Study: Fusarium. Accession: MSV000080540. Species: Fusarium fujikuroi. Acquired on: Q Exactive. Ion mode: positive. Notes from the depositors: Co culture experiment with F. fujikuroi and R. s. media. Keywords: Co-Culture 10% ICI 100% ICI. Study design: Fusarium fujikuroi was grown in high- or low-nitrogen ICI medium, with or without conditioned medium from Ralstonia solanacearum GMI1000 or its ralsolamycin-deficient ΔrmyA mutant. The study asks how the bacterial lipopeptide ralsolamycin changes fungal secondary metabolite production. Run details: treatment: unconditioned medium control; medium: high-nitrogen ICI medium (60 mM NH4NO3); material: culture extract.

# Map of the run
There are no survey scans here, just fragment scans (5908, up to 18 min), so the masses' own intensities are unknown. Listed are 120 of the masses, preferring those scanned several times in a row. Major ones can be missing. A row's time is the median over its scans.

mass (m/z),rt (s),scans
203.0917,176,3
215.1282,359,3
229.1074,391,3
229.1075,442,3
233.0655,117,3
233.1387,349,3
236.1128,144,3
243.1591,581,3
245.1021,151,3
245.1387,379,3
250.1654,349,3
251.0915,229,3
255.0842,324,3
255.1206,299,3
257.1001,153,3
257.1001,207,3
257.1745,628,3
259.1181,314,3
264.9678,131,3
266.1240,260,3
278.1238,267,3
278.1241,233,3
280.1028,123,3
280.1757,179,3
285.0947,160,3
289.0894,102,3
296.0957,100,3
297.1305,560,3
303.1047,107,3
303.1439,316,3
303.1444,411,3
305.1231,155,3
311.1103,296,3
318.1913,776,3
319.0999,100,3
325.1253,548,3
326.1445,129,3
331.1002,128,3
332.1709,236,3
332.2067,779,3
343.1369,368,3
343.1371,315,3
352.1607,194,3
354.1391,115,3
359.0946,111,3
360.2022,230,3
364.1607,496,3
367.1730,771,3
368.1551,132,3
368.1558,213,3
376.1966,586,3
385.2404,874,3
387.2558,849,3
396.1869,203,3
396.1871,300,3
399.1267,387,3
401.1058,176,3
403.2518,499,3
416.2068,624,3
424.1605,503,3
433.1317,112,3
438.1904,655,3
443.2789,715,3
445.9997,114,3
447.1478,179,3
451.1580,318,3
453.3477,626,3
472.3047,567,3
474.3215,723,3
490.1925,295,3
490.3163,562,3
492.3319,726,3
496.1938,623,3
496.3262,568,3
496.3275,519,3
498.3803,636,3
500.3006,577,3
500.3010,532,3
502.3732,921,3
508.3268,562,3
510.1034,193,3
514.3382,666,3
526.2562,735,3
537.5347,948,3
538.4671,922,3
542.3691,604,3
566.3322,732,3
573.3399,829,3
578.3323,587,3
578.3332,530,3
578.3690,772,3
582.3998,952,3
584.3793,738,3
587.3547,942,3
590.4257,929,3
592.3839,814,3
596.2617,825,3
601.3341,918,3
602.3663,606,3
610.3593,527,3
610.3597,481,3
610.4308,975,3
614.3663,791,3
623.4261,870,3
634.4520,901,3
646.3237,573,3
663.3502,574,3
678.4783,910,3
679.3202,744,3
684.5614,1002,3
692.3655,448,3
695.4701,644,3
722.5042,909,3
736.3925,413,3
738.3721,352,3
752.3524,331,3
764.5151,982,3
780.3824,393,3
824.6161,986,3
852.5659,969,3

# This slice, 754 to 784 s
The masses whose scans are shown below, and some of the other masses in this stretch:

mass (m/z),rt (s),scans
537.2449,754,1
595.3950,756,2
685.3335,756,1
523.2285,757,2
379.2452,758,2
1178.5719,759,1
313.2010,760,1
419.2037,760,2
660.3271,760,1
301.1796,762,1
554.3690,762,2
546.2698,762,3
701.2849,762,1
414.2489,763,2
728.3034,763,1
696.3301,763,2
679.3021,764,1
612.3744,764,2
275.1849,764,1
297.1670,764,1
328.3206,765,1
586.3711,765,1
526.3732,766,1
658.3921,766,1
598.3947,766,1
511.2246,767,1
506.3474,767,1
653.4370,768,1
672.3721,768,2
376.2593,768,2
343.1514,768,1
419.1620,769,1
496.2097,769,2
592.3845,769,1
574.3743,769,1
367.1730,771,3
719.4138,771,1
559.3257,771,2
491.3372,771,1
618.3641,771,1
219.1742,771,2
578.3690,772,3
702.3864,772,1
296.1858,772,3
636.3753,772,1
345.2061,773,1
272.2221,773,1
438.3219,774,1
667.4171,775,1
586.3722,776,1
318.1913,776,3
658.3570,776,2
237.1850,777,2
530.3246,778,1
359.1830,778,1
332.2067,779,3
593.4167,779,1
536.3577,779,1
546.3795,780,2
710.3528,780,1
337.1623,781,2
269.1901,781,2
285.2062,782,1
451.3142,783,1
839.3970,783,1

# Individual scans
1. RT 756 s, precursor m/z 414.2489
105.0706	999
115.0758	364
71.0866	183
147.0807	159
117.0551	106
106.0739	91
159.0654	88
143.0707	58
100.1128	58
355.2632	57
Formula candidates: C21H36NO7+ 0.73. If C21H36NO7+: fragment formulas: 159.0654 C7H11O4+, 147.0807 C10H11O+, 117.0551 C5H9O3+, 115.0758 C6H11O2+, 105.0706 C8H9+, 71.0866 C5H11+. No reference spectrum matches.

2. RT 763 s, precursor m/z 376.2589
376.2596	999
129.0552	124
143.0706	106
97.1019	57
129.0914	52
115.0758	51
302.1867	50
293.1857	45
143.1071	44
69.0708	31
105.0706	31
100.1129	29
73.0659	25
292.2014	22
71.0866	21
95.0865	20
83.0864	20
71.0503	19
Tentative composition C21H34N3O3+. (p = 0.77).
Annotated peaks:
  m/z 376.2596 precursor
  m/z 302.1867 C17H24N3O2+ (C4H10O lost)
  m/z 293.1857 C16H25N2O3+ (C5H9N lost)
  m/z 143.1071 C8H15O2+
  m/z 129.0914 C7H13O2+
  m/z 129.0552 C6H9O3+
  m/z 115.0758 C6H11O2+
  m/z 105.0706 C8H9+
  m/z 100.1129 C6H14N+
  m/z 97.1019 C7H13+
  m/z 95.0865 C7H11+
  m/z 83.0864 C6H11+
  m/z 73.0659 C4H9O+
  m/z 71.0866 C5H11+
  m/z 71.0503 C4H7O+
  m/z 69.0708 C5H9+

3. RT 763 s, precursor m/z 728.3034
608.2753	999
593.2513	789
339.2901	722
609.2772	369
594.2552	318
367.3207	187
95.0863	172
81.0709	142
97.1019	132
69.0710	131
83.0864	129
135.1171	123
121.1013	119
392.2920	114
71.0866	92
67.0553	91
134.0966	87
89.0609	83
Fragments with one fitting formula: 135.1171 C10H15+, 134.0966 C9H12N+, 121.1013 C9H13+, 97.1019 C7H13+, 95.0863 C7H11+, 89.0609 C4H9O2+, 83.0864 C6H11+, 81.0709 C6H9+, 71.0866 C5H11+, 69.0710 C5H9+, 67.0553 C5H7+. Formula candidates: C34H51NO14P+ 0.09. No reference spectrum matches.

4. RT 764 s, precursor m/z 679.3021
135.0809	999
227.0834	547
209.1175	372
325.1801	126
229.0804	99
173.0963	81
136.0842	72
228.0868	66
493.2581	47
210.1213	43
C39H48ClO8+; most likely C39H47ClO8 as [M+H]+. No structure assigned. (p = 0.92). Class: Benzene and substituted derivatives.
Annotated peaks:
  m/z 227.0834 C12H16ClO2+
  m/z 209.1175 C12H17O3+
  m/z 173.0963 C12H13O+
  m/z 135.0809 C9H11O+
Chance of each structure for C39H47ClO8 [M+H]+:
  CC(C)(c1ccc(OCC(O)CO)cc1)c1ccc(OCC(O)COc2ccc(C(C)(C)c3ccc(OCC(O)CCl)cc3)cc2)cc1 (in silico): 0.22
  something else: 0.78

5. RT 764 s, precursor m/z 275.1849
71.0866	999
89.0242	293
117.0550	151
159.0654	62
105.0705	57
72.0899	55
C14H27O5+; most likely C14H26O5 as [M+H]+. No structure assigned. (p = 0.98).
Annotated peaks:
  m/z 159.0654 C7H11O4+
  m/z 117.0550 C5H9O3+
  m/z 105.0705 C8H9+
  m/z 89.0242 C3H5O3+
  m/z 71.0866 C5H11+

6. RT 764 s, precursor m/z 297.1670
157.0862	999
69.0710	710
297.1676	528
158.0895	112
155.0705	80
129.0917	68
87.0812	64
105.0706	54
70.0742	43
Comes out with scan 5, and together they fit one molecule, C14H26O5, as [M+H]+ there and [M+Na]+ here. The ion is then C14H26NaO5+.
Annotated peaks:
  m/z 297.1676 precursor
  m/z 157.0862 C8H13O3+
  m/z 155.0705 C8H11O3+
  m/z 129.0917 C7H13O2+
  m/z 105.0706 C8H9+
  m/z 87.0812 C5H11O+
  m/z 69.0710 C5H9+

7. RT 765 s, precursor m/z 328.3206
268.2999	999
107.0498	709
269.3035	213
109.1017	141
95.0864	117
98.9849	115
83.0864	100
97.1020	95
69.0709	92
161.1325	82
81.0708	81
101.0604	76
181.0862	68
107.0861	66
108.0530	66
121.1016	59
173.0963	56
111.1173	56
C20H42NO2+; most likely C20H41NO2 as [M+H]+. No structure assigned. (p = 0.78).
Annotated peaks:
  m/z 268.2999 C18H38N+ (C2H4O2 lost)
  m/z 161.1325 C12H17+
  m/z 121.1016 C9H13+
  m/z 111.1173 C8H15+
  m/z 109.1017 C8H13+
  m/z 107.0861 C8H11+
  m/z 101.0604 C5H9O2+
  m/z 97.1020 C7H13+
  m/z 95.0864 C7H11+
  m/z 83.0864 C6H11+
  m/z 81.0708 C6H9+
  m/z 69.0709 C5H9+

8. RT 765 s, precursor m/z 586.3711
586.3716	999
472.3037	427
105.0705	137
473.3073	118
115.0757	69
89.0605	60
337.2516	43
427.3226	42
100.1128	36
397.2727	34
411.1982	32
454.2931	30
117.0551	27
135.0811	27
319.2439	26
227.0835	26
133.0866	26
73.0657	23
Fragments with one fitting formula: 135.0811 C9H11O+, 133.0866 C6H13O3+, 117.0551 C5H9O3+, 105.0705 C8H9+, 100.1128 C6H14N+, 89.0605 C4H9O2+, 73.0657 C4H9O+. No confident formula. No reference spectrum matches.

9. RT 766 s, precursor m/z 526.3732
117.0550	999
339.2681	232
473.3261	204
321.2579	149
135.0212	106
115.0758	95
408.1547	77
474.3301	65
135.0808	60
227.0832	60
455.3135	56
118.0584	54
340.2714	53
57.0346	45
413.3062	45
C29H52NO7+; most likely C29H48O7 as [M+NH4]+. No structure assigned. (p = 0.94). Class: Steroids and steroid derivatives.
Annotated peaks:
  m/z 473.3261 C29H45O5+ (2 H2O + NH3 lost)
  m/z 413.3062 C27H41O3+
  m/z 135.0808 C9H11O+
  m/z 117.0550 C5H9O3+
  m/z 115.0758 C6H11O2+
  m/z 57.0346 C3H5O+

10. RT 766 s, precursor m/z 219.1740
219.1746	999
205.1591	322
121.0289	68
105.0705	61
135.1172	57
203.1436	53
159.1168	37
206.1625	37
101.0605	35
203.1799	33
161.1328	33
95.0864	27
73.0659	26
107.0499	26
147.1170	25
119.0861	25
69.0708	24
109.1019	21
Composition C15H23O+; not identified further. (p = 1.00).
Annotated peaks:
  m/z 219.1746 precursor
  m/z 205.1591 C14H21O+ (CH2 lost)
  m/z 203.1436 C14H19O+ (CH4 lost)
  m/z 161.1328 C12H17+ (C3H6O lost)
  m/z 159.1168 C12H15+ (C3H8O lost)
  m/z 147.1170 C11H15+ (C4H8O lost)
  m/z 135.1172 C10H15+ (C5H8O lost)
  m/z 119.0861 C9H11+
  m/z 109.1019 C8H13+
  m/z 107.0499 C7H7O+
  m/z 105.0705 C8H9+
  m/z 95.0864 C7H11+
  m/z 73.0659 C4H9O+
  m/z 69.0708 C5H9+
Chance of each structure for C15H24O2 [M+H-H2O]+:
  2,6-di-tert-butyl-4-methoxyphenol, COc1cc(C(C)(C)C)c(O)c(C(C)(C)C)c1: 0.12
  3,5-Di-tert-butyl-4-hydroxybenzyl alcohol, CC(C)(C)c1cc(CO)cc(C(C)(C)C)c1O: 0.10
  something else: 0.78

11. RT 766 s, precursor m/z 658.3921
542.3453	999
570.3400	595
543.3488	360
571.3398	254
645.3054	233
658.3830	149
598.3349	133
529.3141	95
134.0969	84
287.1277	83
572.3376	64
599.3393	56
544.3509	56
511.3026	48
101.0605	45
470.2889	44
Tentative composition C35H57NNaO9+. Another ion of the same compound would help confirm this. (p = 0.70).
Annotated peaks:
  m/z 598.3349 C32H49NNaO8+ (C3H8O lost)
  m/z 570.3400 C31H49NNaO7+ (C4H8O2 lost)
  m/z 542.3453 C30H49NNaO6+
  m/z 529.3141 C29H46NaO7+
  m/z 511.3026 C29H44NaO6+
  m/z 470.2889 C26H41NNaO5+
  m/z 134.0969 C9H12N+
  m/z 101.0605 C5H9O2+

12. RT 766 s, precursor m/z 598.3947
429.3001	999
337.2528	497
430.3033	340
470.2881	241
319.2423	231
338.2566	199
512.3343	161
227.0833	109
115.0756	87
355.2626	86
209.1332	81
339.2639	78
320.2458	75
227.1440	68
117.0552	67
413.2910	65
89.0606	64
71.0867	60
Fragments with one fitting formula: 117.0552 C5H9O3+, 89.0606 C4H9O2+, 71.0867 C5H11+. No confident formula. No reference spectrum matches.

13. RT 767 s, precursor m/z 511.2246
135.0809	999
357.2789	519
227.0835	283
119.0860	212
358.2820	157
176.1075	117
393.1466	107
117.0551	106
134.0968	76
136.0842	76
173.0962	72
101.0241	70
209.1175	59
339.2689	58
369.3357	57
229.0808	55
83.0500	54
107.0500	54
Fragments with one fitting formula: 134.0968 C9H12N+, 119.0860 C9H11+, 117.0551 C5H9O3+, 107.0500 C7H7O+, 101.0241 C4H5O3+, 83.0500 C5H7O+. No confident formula. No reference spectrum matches.

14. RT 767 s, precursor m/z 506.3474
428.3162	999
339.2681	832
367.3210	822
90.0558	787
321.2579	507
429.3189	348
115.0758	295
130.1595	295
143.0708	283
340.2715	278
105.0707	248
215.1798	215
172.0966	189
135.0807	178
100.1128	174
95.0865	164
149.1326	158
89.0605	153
C29H48NO6+; most likely C29H47NO6 as [M+H]+. No structure assigned. (p = 0.97). Class: Steroids and steroid derivatives.
Annotated peaks:
  m/z 428.3162 C27H42NO3+ (C2H6O3 lost)
  m/z 367.3210 C23H43O3+
  m/z 339.2681 C24H35O+
  m/z 215.1798 C16H23+
  m/z 172.0966 C8H14NO3+
  m/z 149.1326 C11H17+
  m/z 135.0807 C9H11O+
  m/z 130.1595 C8H20N+
  m/z 115.0758 C6H11O2+
  m/z 105.0707 C8H9+
  m/z 100.1128 C6H14N+
  m/z 95.0865 C7H11+
  m/z 90.0558 C3H8NO2+

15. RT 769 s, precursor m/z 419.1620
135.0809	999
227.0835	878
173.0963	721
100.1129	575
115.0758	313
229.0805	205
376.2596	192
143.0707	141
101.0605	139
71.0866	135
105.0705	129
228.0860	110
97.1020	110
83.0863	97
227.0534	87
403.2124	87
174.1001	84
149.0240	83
Tentative composition C23H28ClO5+. (p = 0.57).
Annotated peaks:
  m/z 227.0835 C12H16ClO2+
  m/z 173.0963 C12H13O+
  m/z 149.0240 C8H5O3+
  m/z 135.0809 C9H11O+
  m/z 115.0758 C6H11O2+
  m/z 105.0705 C8H9+
  m/z 101.0605 C5H9O2+
  m/z 97.1020 C7H13+
  m/z 83.0863 C6H11+
  m/z 71.0866 C5H11+
Chance of each structure:
  CC(=O)OCC(O)COc1ccc(C(C)(C)c2ccc(OCC=CCl)cc2)cc1 as [M+H]+: 0.11
  CC(=O)OCC(O)COc1ccc(C(C)(C)c2ccc(OCC(O)CCl)cc2)cc1 as [M+H-H2O]+ (in silico): 0.05
  something else: 0.84

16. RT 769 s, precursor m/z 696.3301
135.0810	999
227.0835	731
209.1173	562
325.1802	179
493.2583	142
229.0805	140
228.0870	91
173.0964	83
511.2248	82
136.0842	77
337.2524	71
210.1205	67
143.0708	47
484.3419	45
C39H51ClNO8+; most likely C39H47ClO8 as [M+NH4]+. No structure assigned. (p = 0.90). Class: Benzene and substituted derivatives.
Annotated peaks:
  m/z 511.2248 C30H36ClO5+
  m/z 227.0835 C12H16ClO2+
  m/z 209.1173 C12H17O3+
  m/z 173.0964 C12H13O+
  m/z 135.0810 C9H11O+
Chance of each structure for C39H47ClO8 [M+NH4]+:
  CC(C)(c1ccc(OCC(O)CO)cc1)c1ccc(OCC(O)COc2ccc(C(C)(C)c3ccc(OCC(O)CCl)cc3)cc2)cc1 (in silico): 0.21
  something else: 0.79

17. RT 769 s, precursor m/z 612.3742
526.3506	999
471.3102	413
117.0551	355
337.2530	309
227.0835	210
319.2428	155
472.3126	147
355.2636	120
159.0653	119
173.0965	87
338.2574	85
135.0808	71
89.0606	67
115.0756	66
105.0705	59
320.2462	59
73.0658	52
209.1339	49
Fragments with one fitting formula: 117.0551 C5H9O3+, 105.0705 C8H9+, 89.0606 C4H9O2+, 73.0658 C4H9O+. No confident formula. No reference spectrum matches.

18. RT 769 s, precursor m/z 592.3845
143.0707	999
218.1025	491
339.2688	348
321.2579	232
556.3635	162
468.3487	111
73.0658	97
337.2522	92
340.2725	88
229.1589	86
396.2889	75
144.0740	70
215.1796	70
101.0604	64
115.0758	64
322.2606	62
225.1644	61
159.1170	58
C33H54NO8+; most likely C33H53NO8 as [M+H]+. No structure assigned. (p = 0.92). Class: Steroids and steroid derivatives.
Annotated peaks:
  m/z 556.3635 C33H50NO6+ (2 H2O lost)
  m/z 468.3487 C30H46NO3+
  m/z 339.2688 C24H35O+
  m/z 337.2522 C24H33O+
  m/z 321.2579 C24H33+
  m/z 229.1589 C16H21O+
  m/z 225.1644 C17H21+
  m/z 218.1025 C9H16NO5+
  m/z 215.1796 C16H23+
  m/z 159.1170 C12H15+
  m/z 115.0758 C6H11O2+
  m/z 101.0604 C5H9O2+
  m/z 73.0658 C4H9O+

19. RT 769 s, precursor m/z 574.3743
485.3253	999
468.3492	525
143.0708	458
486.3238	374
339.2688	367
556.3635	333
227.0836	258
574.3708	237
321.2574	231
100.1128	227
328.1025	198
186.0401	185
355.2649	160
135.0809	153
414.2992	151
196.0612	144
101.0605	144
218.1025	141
Tentative composition C33H52NO7+. Another ion of the same compound would help confirm this. (p = 0.89).
Annotated peaks:
  m/z 574.3708 precursor
  m/z 556.3635 C33H50NO6+ (H2O lost)
  m/z 486.3238 C29H44NO5+ (C4H8O2 lost)
  m/z 485.3253 C30H45O5+ (C3H7NO2 lost)
  m/z 468.3492 C30H46NO3+
  m/z 355.2649 C24H35O2+
  m/z 339.2688 C24H35O+
  m/z 321.2574 C24H33+
  m/z 218.1025 C9H16NO5+
  m/z 196.0612 C9H10NO4+
  m/z 186.0401 C7H8NO5+
  m/z 135.0809 C9H11O+
  m/z 101.0605 C5H9O2+
  m/z 100.1128 C6H14N+

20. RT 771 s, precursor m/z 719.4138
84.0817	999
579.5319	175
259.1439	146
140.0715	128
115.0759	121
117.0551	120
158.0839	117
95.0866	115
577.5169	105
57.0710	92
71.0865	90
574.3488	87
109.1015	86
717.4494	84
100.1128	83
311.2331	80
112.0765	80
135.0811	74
Tentative composition C39H55N6O7+. (p = 0.54).
Annotated peaks:
  m/z 574.3488 C31H48N3O7+
  m/z 311.2331 C17H31N2O3+
  m/z 158.0839 C10H10N2+•
  m/z 140.0715 C7H10NO2+
  m/z 135.0811 C9H11O+
  m/z 117.0551 C5H9O3+
  m/z 115.0759 C6H11O2+
  m/z 112.0765 C6H10NO+
  m/z 109.1015 C8H13+
  m/z 100.1128 C6H14N+
  m/z 95.0866 C7H11+
  m/z 84.0817 C5H10N+
  m/z 71.0865 C5H11+
  m/z 57.0710 C4H9+

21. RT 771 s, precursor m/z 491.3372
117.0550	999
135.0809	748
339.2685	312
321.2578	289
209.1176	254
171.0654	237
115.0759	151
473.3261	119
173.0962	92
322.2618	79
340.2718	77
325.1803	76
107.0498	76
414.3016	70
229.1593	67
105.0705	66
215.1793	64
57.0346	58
Appears at about the same time as scan 9, and the two masses fit one molecule, C29H48O7, as [M+NH4]+ there and [M+H-H2O]+ here. Without that clue: Fragments with one fitting formula: 117.0550 C5H9O3+, 115.0759 C6H11O2+, 107.0498 C7H7O+, 105.0705 C8H9+, 57.0346 C3H5O+. No confident formula. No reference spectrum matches.

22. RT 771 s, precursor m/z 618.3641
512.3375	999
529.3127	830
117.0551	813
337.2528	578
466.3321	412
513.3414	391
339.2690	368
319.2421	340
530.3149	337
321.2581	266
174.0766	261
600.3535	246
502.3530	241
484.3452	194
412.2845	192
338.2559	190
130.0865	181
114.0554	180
Fragments with one fitting formula: 117.0551 C5H9O3+, 114.0554 C5H8NO2+. No confident formula. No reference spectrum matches.

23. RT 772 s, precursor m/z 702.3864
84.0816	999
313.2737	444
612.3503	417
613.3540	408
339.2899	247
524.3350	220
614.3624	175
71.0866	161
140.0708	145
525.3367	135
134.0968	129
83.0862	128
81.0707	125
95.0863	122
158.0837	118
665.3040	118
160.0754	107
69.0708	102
Tentative composition C39H52N5O7+. (p = 0.51).
Annotated peaks:
  m/z 614.3624 C37H48N3O5+ (C2H4N2O2 lost)
  m/z 613.3540 C37H47N3O5+•
  m/z 524.3350 C27H46N3O7+
  m/z 339.2899 C21H39O3+
  m/z 160.0754 C10H10NO+
  m/z 158.0837 C10H10N2+•
  m/z 140.0708 C7H10NO2+
  m/z 134.0968 C9H12N+
  m/z 95.0863 C7H11+
  m/z 84.0816 C5H10N+
  m/z 83.0862 C6H11+
  m/z 81.0707 C6H9+
  m/z 71.0866 C5H11+
  m/z 69.0708 C5H9+

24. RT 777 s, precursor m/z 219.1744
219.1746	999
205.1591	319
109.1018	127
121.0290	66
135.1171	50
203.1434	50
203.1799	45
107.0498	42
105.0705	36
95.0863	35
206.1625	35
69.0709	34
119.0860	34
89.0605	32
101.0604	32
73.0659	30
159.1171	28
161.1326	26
Composition C15H23O+; not identified further. (p = 1.00).
Annotated peaks:
  m/z 219.1746 precursor
  m/z 205.1591 C14H21O+ (CH2 lost)
  m/z 203.1434 C14H19O+ (CH4 lost)
  m/z 161.1326 C12H17+ (C3H6O lost)
  m/z 159.1171 C12H15+ (C3H8O lost)
  m/z 135.1171 C10H15+ (C5H8O lost)
  m/z 119.0860 C9H11+
  m/z 109.1018 C8H13+
  m/z 107.0498 C7H7O+
  m/z 105.0705 C8H9+
  m/z 95.0863 C7H11+
  m/z 73.0659 C4H9O+
  m/z 69.0709 C5H9+
Chance of each structure for C15H24O2 [M+H-H2O]+:
  2,6-di-tert-butyl-4-methoxyphenol, COc1cc(C(C)(C)C)c(O)c(C(C)(C)C)c1: 0.12
  3,5-Di-tert-butyl-4-hydroxybenzyl alcohol, CC(C)(C)c1cc(CO)cc(C(C)(C)C)c1O: 0.10
  something else: 0.78

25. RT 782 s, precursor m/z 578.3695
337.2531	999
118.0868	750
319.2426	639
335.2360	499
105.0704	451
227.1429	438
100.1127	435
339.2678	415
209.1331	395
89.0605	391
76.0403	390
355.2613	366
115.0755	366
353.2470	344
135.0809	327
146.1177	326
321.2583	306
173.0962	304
C32H52NO8+; most likely C32H51NO8 as [M+H]+. No structure assigned. (p = 0.75). Class: Steroids and steroid derivatives. This scan alone may not settle the call.
Annotated peaks:
  m/z 353.2470 C24H33O2+
  m/z 339.2678 C24H35O+
  m/z 337.2531 C24H33O+
  m/z 321.2583 C24H33+
  m/z 227.1429 C16H19O+
  m/z 209.1331 C16H17+
  m/z 173.0962 C12H13O+
  m/z 146.1177 C7H16NO2+
  m/z 135.0809 C9H11O+
  m/z 118.0868 C5H12NO2+
  m/z 115.0755 C6H11O2+
  m/z 105.0704 C8H9+
  m/z 100.1127 C6H14N+
  m/z 76.0403 C2H6NO2+

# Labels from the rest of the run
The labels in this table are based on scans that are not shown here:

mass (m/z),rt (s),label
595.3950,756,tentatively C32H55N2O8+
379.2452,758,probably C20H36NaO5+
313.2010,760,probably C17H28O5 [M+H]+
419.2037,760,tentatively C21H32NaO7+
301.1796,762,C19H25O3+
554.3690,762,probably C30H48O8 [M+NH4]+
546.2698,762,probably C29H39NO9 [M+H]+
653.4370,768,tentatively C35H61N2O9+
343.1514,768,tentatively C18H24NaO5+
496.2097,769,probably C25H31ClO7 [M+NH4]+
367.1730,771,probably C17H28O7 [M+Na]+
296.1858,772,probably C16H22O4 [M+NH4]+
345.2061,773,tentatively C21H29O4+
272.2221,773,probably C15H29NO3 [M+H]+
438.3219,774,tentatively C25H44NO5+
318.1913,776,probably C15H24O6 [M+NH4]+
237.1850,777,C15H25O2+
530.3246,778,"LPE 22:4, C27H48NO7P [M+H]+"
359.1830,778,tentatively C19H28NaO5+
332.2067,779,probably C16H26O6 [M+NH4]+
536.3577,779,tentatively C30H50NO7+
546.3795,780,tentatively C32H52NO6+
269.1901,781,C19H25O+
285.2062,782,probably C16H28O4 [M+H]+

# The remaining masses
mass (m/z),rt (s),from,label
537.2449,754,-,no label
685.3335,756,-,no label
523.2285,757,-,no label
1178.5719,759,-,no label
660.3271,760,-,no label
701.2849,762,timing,probably [M+Na]+ of the molecule that gives 679.3021 (C39H47ClO8)
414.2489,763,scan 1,no label
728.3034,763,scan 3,no label
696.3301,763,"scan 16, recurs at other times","probably C39H47ClO8 [M+NH4]+ (perhaps background, or a peak's tail)"
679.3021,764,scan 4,probably C39H47ClO8 [M+H]+
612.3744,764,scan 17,no label
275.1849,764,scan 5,probably C14H26O5 [M+H]+
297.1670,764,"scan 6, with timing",probably [M+Na]+ of the molecule that gives 275.1849 (C14H26O5)
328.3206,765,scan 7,probably C20H41NO2 [M+H]+
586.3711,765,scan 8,no label
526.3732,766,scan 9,probably C29H48O7 [M+NH4]+
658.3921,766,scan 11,tentatively C35H57NNaO9+
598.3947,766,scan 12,no label
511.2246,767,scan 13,no label
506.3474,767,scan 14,probably C29H47NO6 [M+H]+
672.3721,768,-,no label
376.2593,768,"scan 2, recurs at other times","tentatively C21H34N3O3+ (perhaps background, or a peak's tail)"
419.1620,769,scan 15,tentatively C23H28ClO5+
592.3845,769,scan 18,probably C33H53NO8 [M+H]+
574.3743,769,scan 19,tentatively C33H52NO7+
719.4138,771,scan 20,tentatively C39H55N6O7+
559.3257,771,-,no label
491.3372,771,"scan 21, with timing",probably [M+H-H2O]+ of the molecule that gives 526.3732 (C29H48O7)
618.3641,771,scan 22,no label
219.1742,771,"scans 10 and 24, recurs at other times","C15H23O+ (perhaps background, or a peak's tail)"
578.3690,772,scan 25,probably C32H51NO8 [M+H]+
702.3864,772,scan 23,tentatively C39H52N5O7+
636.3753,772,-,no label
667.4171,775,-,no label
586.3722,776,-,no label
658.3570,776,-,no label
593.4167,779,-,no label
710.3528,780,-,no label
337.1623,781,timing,probably [M+Na]+ of the molecule that gives 332.2067 (C16H26O6)
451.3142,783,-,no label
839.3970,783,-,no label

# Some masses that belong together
- At 764 s, 2 masses probably come from one molecule, C39H47ClO8: 679.3021 [M+H]+ and 701.2849 [M+Na]+.
- At 764 s, 2 masses probably come from one molecule, C14H26O5: 275.1849 [M+H]+ and 297.1670 [M+Na]+.
- At 766 s, 2 masses probably come from one molecule, C29H48O7: 526.3732 [M+NH4]+ and 491.3372 [M+H-H2O]+.
- At 779 s, 2 masses probably come from one molecule, C16H26O6: 332.2067 [M+NH4]+ and 337.1623 [M+Na]+.